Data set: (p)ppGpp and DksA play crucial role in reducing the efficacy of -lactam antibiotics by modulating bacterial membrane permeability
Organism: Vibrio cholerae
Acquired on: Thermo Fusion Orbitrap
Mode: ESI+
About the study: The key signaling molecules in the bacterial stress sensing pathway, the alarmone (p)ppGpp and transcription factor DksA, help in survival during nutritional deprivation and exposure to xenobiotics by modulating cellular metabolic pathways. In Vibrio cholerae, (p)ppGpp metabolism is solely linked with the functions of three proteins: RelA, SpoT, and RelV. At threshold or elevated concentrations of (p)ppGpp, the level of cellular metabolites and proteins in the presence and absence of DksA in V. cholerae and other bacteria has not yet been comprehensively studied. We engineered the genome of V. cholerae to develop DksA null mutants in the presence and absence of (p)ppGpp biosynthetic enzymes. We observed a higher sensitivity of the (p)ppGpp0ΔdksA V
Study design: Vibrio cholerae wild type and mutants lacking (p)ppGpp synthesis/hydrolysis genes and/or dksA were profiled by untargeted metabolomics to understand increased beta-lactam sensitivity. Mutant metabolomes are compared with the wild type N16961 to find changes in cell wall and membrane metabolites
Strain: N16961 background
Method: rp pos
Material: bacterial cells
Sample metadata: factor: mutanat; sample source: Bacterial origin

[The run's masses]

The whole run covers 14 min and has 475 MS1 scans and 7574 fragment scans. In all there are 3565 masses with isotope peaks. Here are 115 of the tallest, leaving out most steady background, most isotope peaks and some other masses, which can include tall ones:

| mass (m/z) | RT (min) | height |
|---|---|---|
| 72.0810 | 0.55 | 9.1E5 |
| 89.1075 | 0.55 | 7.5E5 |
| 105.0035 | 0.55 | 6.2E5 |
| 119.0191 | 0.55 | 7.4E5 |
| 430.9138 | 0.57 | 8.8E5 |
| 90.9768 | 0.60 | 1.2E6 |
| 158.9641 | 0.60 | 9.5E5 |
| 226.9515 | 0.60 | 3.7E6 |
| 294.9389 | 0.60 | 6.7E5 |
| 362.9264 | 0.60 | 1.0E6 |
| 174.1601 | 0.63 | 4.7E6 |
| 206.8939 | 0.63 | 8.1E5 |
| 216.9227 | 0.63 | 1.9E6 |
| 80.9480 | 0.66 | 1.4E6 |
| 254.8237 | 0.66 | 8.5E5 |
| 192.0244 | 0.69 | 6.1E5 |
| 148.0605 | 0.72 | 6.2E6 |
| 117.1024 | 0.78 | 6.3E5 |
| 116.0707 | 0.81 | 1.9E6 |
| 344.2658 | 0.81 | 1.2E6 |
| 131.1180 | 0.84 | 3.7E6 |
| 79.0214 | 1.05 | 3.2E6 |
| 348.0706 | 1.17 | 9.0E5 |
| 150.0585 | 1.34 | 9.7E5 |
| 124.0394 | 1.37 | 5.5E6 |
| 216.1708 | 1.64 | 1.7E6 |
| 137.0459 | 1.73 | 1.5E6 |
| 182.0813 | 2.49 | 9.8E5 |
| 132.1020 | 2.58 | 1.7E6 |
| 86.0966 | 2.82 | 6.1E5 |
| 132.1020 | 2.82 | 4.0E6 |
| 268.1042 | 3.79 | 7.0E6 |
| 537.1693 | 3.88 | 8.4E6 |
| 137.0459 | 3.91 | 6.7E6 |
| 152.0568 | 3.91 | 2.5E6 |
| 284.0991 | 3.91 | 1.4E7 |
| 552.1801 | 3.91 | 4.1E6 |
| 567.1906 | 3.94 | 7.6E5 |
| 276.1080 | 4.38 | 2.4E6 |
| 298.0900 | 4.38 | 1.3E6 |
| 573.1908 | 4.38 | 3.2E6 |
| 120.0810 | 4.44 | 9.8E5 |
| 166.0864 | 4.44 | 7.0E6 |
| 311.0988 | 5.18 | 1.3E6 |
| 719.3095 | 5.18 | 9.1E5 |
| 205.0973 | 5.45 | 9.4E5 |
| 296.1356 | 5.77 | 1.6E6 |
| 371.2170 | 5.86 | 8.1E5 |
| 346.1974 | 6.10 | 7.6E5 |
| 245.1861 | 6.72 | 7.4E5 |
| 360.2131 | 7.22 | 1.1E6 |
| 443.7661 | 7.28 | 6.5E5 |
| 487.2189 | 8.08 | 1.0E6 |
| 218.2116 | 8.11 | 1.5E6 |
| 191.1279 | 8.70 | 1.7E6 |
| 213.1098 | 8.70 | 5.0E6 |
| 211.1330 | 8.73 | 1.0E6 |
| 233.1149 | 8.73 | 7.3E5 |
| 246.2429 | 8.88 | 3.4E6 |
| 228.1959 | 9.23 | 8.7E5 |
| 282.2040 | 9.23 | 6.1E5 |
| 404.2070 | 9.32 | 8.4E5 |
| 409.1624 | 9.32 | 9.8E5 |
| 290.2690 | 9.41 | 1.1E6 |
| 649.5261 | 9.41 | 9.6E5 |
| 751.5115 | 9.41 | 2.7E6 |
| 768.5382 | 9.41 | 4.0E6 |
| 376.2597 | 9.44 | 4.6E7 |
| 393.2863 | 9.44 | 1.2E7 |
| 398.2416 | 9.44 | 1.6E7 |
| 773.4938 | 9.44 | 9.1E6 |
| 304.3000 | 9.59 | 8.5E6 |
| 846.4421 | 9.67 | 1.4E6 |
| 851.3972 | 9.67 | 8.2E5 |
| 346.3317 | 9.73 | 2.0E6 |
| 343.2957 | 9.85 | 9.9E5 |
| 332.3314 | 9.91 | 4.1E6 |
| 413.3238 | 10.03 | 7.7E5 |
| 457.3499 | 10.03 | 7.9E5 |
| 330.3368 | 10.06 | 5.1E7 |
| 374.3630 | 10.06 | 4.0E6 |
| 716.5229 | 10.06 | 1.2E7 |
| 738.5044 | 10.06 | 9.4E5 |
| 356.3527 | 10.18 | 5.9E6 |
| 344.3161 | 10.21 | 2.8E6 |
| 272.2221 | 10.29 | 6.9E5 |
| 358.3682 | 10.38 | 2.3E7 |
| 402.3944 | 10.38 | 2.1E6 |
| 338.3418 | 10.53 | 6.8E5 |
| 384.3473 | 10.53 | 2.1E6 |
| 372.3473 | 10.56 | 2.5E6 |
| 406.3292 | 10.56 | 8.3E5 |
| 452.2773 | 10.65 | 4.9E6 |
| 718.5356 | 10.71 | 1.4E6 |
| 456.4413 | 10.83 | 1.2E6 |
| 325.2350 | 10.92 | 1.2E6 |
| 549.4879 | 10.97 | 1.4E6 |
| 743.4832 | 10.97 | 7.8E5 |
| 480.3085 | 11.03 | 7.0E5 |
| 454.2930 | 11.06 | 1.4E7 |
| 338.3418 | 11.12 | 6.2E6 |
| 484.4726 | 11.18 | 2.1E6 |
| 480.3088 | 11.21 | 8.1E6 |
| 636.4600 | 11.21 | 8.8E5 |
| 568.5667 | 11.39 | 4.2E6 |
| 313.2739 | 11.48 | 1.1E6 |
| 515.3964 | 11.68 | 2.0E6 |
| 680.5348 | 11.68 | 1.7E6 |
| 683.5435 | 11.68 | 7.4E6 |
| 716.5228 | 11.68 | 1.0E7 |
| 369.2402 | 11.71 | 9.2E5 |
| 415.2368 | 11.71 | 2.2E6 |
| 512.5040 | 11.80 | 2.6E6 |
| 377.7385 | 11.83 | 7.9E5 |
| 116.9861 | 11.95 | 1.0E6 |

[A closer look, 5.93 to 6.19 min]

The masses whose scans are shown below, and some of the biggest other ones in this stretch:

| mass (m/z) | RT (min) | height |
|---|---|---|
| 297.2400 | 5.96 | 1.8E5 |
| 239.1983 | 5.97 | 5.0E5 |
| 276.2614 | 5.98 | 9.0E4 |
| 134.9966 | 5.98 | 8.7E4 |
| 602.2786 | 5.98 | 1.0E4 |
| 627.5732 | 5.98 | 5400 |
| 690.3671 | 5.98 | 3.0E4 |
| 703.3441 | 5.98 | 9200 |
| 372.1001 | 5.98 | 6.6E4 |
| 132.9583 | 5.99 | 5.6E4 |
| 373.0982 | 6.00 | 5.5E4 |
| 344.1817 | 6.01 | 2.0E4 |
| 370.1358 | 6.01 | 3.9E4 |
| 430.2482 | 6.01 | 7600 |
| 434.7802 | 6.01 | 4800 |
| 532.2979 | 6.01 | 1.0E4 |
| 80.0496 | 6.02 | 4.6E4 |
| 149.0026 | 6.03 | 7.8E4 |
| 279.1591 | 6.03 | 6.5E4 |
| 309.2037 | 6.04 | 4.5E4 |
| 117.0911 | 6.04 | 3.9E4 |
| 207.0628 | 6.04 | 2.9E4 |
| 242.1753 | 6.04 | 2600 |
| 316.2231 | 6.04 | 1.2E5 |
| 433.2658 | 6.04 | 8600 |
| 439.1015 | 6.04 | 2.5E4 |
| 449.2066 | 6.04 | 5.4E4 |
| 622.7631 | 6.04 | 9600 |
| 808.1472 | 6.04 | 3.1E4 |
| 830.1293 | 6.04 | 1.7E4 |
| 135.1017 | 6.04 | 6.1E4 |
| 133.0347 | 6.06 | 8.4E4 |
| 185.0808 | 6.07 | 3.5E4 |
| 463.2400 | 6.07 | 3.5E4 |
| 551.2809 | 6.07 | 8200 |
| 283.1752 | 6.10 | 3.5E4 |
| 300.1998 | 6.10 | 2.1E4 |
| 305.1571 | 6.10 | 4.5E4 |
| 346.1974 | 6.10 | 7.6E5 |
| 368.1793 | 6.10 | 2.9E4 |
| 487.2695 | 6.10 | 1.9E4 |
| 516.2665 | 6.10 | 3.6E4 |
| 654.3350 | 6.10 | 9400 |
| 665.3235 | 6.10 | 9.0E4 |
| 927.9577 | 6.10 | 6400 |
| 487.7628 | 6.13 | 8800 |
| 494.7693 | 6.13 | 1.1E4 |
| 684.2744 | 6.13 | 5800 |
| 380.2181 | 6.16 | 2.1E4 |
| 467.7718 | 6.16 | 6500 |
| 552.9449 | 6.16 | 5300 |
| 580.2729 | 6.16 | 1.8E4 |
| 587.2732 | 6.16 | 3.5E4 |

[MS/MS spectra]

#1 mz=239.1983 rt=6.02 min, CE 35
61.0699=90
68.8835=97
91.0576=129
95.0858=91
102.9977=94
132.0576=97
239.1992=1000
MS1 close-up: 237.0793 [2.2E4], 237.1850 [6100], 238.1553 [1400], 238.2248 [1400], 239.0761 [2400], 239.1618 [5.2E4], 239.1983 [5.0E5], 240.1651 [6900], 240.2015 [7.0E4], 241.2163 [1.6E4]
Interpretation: Reads as siloxane background ion. This scan alone may not settle the call. (p = 0.93)

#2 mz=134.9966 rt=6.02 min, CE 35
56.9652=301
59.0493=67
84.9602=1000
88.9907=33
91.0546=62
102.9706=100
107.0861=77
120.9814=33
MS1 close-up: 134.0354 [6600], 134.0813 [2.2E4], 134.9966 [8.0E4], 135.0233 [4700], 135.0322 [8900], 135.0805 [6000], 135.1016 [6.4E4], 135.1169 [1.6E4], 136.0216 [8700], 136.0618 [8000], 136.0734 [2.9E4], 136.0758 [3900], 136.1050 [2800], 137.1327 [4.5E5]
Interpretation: Probably not a sample metabolite as such: calcium adduct ion, CaC2H7O4+. (p = 0.78) The spectrum may be mixed.

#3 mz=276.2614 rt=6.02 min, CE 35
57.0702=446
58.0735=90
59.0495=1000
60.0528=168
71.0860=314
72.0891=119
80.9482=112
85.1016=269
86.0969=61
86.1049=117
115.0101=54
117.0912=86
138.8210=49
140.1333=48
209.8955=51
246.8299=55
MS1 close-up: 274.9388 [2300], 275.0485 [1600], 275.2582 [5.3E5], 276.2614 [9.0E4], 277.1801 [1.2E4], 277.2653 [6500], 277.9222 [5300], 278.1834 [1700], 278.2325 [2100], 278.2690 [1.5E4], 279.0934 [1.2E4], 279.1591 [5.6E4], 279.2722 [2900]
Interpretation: C16H35O3+; most likely C16H34O3 as [M+H]+. No structure assigned. What was isolated is the M+1 isotope of that ion. (p = 0.92)

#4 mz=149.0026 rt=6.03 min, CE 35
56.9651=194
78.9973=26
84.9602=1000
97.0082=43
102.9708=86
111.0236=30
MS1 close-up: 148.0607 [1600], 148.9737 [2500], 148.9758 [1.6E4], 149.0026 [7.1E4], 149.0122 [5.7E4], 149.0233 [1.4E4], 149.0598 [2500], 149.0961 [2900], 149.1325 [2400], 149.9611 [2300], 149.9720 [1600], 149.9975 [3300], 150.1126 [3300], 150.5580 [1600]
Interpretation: Probably not a sample metabolite as such: calcium adduct ion, CaC5H5N2O+. (p = 0.70) The spectrum may be mixed.

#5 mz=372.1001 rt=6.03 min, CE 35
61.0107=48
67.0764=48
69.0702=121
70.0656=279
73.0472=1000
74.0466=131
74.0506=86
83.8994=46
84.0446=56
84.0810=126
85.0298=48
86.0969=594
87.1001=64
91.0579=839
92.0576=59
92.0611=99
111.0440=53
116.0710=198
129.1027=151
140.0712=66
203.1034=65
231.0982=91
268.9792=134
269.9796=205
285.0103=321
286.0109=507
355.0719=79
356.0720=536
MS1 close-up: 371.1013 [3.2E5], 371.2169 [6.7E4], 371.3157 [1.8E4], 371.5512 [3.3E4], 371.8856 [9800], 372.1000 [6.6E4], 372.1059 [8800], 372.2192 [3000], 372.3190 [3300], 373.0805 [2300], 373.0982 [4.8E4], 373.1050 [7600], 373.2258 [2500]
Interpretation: Small ions: 140.0712 C7H10NO2+, 129.1027 C6H13N2O+, 116.0710 C5H10NO2+, 86.0969 C5H12N+, 84.0810 C5H10N+, 84.0446 C4H6NO+, 70.0656 C4H8N+, 69.0702 C5H9+. Possible markers: 86.0969 (leucine or isoleucine immonium), 70.0656 (proline immonium).

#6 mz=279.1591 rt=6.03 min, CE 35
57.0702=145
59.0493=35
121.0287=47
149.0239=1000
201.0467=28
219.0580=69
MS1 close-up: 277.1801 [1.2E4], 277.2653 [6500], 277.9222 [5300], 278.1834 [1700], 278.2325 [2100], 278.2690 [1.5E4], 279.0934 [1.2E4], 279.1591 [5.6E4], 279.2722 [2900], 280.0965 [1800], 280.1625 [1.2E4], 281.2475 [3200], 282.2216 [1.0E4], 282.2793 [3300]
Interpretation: Likely Dibutyl phthalate, CCCCOC(=O)c1ccccc1C(=O)OCCCC or a close isomer (C16H22O4, [M+H]+). (p = 0.82). Class: Benzene and substituted derivatives.
Assigned peaks:
m/z 57.0702 C4H9+
m/z 121.0287 C7H5O2+ (C9H18O2 lost)
m/z 149.0239 C8H5O3+ (C8H18O lost)

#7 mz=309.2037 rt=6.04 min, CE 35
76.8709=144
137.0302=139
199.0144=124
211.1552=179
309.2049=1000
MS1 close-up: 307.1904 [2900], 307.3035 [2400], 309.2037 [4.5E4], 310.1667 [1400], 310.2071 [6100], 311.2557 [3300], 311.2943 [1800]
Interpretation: Ion formula C16H30NaO4+; adduct and structure open. Another ion of the same compound would help confirm this.

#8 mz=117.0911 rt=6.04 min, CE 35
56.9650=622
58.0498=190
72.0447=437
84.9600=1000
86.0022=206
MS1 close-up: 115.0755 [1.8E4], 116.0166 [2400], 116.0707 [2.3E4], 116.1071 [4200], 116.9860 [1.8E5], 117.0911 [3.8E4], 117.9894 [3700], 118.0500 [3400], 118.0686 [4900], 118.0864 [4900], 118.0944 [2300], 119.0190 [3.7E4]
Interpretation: C6H13O2+; most likely C6H12O2 as [M+H]+. No structure assigned. Much of the strong signal is not assigned to this ion. The spectrum may be mixed.

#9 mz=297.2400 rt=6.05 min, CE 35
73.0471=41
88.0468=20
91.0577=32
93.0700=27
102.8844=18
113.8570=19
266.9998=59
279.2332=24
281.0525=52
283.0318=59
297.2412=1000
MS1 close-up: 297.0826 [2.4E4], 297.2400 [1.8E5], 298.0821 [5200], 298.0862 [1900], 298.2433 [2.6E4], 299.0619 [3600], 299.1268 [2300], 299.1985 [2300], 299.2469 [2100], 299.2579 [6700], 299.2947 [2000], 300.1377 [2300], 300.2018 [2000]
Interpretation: Ion formula C16H34NaO3+; adduct and structure open. Another ion of the same compound would help confirm this.

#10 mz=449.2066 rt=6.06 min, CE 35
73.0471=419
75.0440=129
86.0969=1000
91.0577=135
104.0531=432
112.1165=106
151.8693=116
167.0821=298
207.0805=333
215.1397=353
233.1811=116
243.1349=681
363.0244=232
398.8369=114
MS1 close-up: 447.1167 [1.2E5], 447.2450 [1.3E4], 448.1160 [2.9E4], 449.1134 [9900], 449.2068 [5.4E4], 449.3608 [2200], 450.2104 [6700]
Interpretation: C18H33N4O7S+; most likely C18H32N4O7S as [M+H]+. No structure assigned. (p = 0.98). Class: Polypeptides.
Assigned peaks:
m/z 75.0440 C3H7O2+
m/z 86.0969 C5H12N+
m/z 91.0577 C4H11S+
m/z 104.0531 C4H10NS+
m/z 167.0821 C8H11N2O2+
m/z 215.1397 C10H19N2O3+
m/z 233.1811 C10H25N4S+
m/z 243.1349 C11H19N2O4+

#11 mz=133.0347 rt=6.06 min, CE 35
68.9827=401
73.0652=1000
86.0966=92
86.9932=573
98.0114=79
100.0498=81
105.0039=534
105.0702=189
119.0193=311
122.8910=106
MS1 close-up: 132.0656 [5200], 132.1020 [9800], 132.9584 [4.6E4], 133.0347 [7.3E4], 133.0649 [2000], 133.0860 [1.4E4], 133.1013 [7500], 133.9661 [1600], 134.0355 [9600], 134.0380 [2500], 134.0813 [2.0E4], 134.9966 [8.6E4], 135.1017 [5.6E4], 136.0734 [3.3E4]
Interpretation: Probably not a sample metabolite as such: magnesium adduct ion, MgC3H9O4+. (p = 0.97)

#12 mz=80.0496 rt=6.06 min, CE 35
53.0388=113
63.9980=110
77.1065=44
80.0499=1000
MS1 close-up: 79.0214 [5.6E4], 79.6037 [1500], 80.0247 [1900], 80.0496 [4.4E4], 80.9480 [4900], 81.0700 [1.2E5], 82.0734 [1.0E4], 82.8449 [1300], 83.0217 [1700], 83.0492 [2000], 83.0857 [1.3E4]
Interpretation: Ion formula probably C5H6N+.

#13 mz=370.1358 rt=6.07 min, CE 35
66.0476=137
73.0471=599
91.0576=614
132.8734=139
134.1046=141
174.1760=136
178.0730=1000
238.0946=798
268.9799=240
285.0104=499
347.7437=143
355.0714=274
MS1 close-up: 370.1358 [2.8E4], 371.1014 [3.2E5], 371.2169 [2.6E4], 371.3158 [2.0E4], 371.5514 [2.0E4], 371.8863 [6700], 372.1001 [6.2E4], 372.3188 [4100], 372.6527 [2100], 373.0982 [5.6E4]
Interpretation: Ion formula probably C14H20N5O7+. Much of the strong signal is not assigned to this ion.

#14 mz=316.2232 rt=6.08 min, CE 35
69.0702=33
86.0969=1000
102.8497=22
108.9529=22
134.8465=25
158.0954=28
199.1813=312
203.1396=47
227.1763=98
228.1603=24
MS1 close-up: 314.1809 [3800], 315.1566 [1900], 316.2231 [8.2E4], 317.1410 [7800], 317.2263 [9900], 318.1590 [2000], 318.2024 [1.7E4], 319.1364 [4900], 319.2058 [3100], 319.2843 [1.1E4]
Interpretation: C15H30N3O4+; most likely C15H29N3O4 as [M+H]+. No structure assigned. (p = 1.00). Class: Polypeptides.
Assigned peaks:
m/z 86.0969 C5H12N+
m/z 199.1813 C11H23N2O+ (C4H7NO3 lost)
m/z 203.1396 C9H19N2O3+ (C6H11NO lost)
m/z 227.1763 C12H23N2O2+ (C3H7NO2 lost)
Structure candidates for C15H29N3O4 [M+H]+, most likely first:
0.09 Ile-Ile-Ala, CCC(C)C(N)C(=O)NC(C(=O)NC(C)C(=O)O)C(C)CC
0.06 Leu-Leu-Ala, CC(C)CC(N)C(=O)NC(CC(C)C)C(=O)NC(C)C(=O)O
0.06 Ile-Leu-Ala, CCC(C)C(N)C(=O)NC(CC(C)C)C(=O)NC(C)C(=O)O
0.05 Leu-Ile-Ala, CCC(C)C(NC(=O)C(N)CC(C)C)C(=O)NC(C)C(=O)O
0.74 something else

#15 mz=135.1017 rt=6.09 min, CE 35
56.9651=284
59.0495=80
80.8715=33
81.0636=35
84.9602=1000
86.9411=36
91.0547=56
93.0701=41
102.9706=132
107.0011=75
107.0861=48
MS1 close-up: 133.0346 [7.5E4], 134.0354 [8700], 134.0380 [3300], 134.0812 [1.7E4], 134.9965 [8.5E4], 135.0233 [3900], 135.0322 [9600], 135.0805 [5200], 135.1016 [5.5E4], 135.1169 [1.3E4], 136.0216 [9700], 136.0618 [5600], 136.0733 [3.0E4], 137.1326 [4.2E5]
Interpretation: Ion formula probably C6H15O3+. Much of the strong signal is not assigned to this ion. The spectrum may be mixed.

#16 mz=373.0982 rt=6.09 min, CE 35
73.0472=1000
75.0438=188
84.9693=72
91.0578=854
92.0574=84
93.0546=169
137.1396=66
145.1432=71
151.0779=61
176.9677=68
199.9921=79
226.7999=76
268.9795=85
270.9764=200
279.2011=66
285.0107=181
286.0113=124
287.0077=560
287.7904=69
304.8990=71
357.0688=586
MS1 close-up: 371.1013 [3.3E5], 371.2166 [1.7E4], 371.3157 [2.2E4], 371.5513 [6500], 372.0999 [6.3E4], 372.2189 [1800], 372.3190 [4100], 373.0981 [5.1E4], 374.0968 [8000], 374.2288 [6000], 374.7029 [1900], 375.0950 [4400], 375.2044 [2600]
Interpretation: Reads as siloxane background ion. (p = 0.95)

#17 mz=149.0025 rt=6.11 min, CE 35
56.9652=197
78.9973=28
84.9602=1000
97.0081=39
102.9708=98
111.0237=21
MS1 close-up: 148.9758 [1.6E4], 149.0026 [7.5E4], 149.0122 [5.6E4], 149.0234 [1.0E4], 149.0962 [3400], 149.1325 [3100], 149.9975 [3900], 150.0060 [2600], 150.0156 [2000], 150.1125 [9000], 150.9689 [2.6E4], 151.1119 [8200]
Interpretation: Probably not a sample metabolite as such: calcium adduct ion, CaC5H5N2O+. (p = 0.70) The spectrum may be mixed.

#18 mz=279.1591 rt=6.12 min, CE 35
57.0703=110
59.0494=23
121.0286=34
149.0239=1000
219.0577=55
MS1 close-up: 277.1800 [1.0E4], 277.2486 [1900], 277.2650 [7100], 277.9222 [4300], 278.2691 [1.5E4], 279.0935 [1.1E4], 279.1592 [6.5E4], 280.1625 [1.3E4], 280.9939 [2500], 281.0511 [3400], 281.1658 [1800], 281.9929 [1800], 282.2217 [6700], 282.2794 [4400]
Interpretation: Likely Dibutyl phthalate, CCCCOC(=O)c1ccccc1C(=O)OCCCC or a close isomer (C16H22O4, [M+H]+). (p = 0.82).
Assigned peaks:
m/z 57.0703 C4H9+
m/z 149.0239 C8H5O3+ (C8H18O lost)

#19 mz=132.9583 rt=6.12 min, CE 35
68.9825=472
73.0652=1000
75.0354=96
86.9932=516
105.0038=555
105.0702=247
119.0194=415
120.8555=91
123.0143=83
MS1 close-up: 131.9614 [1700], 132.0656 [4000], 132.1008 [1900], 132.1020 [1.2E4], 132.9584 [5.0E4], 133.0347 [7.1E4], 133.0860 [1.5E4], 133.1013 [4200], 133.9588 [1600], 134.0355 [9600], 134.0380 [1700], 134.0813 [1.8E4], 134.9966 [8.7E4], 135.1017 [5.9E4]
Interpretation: No confident match or formula. The spectrum may be mixed.

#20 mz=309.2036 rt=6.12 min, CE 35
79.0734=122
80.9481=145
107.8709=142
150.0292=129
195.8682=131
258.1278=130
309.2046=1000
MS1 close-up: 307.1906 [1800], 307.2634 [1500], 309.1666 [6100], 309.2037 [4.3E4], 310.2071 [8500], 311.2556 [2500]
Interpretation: Ion formula C16H30NaO4+; adduct and structure open. Another ion of the same compound would help confirm this.

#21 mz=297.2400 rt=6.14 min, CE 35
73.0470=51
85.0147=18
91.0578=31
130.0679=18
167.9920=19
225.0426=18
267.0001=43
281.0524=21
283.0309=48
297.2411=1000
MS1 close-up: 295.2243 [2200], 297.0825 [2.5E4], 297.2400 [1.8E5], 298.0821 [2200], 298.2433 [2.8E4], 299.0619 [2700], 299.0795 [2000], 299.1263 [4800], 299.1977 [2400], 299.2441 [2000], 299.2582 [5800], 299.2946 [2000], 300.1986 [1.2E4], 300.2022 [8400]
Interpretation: Ion formula C16H34NaO3+; adduct and structure open. Another ion of the same compound would help confirm this.

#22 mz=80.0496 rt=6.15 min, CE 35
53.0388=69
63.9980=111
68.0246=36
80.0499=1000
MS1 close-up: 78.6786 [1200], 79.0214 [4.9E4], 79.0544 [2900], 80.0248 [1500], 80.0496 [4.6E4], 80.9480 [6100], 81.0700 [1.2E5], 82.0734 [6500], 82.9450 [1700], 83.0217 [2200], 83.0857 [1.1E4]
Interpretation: Ion formula probably C5H6N+.

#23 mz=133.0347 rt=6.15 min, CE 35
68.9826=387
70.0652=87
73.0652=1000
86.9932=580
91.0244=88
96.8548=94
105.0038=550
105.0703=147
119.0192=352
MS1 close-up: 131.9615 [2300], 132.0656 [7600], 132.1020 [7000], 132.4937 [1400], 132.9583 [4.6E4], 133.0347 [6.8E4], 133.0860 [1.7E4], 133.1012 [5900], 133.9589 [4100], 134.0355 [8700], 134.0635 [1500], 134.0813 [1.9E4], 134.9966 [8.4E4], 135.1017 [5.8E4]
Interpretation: Probably not a sample metabolite as such: magnesium adduct ion, MgC3H9O4+. (p = 0.97) The spectrum may be mixed.

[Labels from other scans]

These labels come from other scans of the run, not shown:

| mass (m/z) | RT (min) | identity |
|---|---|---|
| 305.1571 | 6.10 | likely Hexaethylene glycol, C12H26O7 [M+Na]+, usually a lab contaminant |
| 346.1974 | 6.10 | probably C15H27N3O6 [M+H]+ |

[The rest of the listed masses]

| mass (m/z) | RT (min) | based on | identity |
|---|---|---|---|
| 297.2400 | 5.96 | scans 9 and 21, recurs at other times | probably C16H34NaO3+ (perhaps background, or a peak's tail) |
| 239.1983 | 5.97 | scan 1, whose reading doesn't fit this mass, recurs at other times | unknown (perhaps background, or a peak's tail) |
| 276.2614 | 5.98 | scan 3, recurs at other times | perhaps an isotope peak of C16H35O3+ (perhaps background, or a peak's tail) |
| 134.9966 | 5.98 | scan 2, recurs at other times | probably a calcium adduct ion (perhaps background, or a peak's tail) |
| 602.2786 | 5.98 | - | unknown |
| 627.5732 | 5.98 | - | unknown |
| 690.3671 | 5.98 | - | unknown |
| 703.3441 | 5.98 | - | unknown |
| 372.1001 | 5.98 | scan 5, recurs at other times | unknown (perhaps background, or a peak's tail) |
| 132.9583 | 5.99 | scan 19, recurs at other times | unknown (perhaps background, or a peak's tail) |
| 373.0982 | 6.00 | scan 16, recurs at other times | probably a siloxane background ion (perhaps background, or a peak's tail) |
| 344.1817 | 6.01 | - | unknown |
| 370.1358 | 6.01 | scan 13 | tentatively C14H20N5O7+ (the spectrum may be mixed) |
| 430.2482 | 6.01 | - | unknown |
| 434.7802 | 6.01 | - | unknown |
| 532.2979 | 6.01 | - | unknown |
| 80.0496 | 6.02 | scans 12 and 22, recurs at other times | tentatively C5H6N+ (perhaps background, or a peak's tail) |
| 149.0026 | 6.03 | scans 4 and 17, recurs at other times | probably a calcium adduct ion (perhaps background, or a peak's tail) |
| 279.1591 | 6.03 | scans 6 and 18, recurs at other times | likely Dibutyl phthalate or an isomer, C16H22O4 [M+H]+, usually a lab contaminant (perhaps background, or a peak's tail) |
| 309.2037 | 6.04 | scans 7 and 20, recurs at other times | probably C16H30NaO4+ (perhaps background, or a peak's tail) |
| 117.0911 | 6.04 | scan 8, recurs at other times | probably C6H12O2 [M+H]+ (the spectrum may be mixed) (perhaps background, or a peak's tail) |
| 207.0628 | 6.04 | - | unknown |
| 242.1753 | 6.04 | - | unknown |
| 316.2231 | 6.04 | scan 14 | probably C15H29N3O4 [M+H]+ |
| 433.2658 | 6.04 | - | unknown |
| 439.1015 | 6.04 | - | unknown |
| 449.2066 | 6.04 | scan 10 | probably C18H32N4O7S [M+H]+ |
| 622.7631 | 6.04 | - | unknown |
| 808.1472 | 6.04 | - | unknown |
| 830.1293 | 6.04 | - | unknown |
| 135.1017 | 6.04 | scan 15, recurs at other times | tentatively C6H15O3+ (the spectrum may be mixed) (perhaps background, or a peak's tail) |
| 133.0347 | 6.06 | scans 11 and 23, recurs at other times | probably a magnesium adduct ion (perhaps background, or a peak's tail) |
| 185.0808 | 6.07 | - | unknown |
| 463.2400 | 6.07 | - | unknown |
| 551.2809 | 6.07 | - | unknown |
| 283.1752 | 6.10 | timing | probably [M+H]+ of the molecule that gives 305.1571 (likely Hexaethylene glycol), usually a lab contaminant |
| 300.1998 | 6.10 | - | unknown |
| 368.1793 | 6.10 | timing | probably [M+Na]+ of the molecule that gives 346.1974 (C15H27N3O6) |
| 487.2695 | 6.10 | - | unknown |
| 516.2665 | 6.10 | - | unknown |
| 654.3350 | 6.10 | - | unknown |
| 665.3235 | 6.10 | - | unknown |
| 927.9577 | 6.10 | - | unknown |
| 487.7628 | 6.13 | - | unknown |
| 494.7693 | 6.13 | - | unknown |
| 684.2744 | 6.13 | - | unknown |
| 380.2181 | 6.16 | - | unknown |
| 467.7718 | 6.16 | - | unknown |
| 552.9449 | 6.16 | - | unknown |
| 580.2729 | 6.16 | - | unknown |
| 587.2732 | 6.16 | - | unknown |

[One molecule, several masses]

- At 6.10 min, 2 masses probably come from one molecule, likely Hexaethylene glycol (C12H26O7), usually a lab contaminant: 305.1571 [M+Na]+ and 283.1752 [M+H]+.
- At 6.10 min, 2 masses probably come from one molecule, C15H27N3O6: 346.1974 [M+H]+ and 368.1793 [M+Na]+.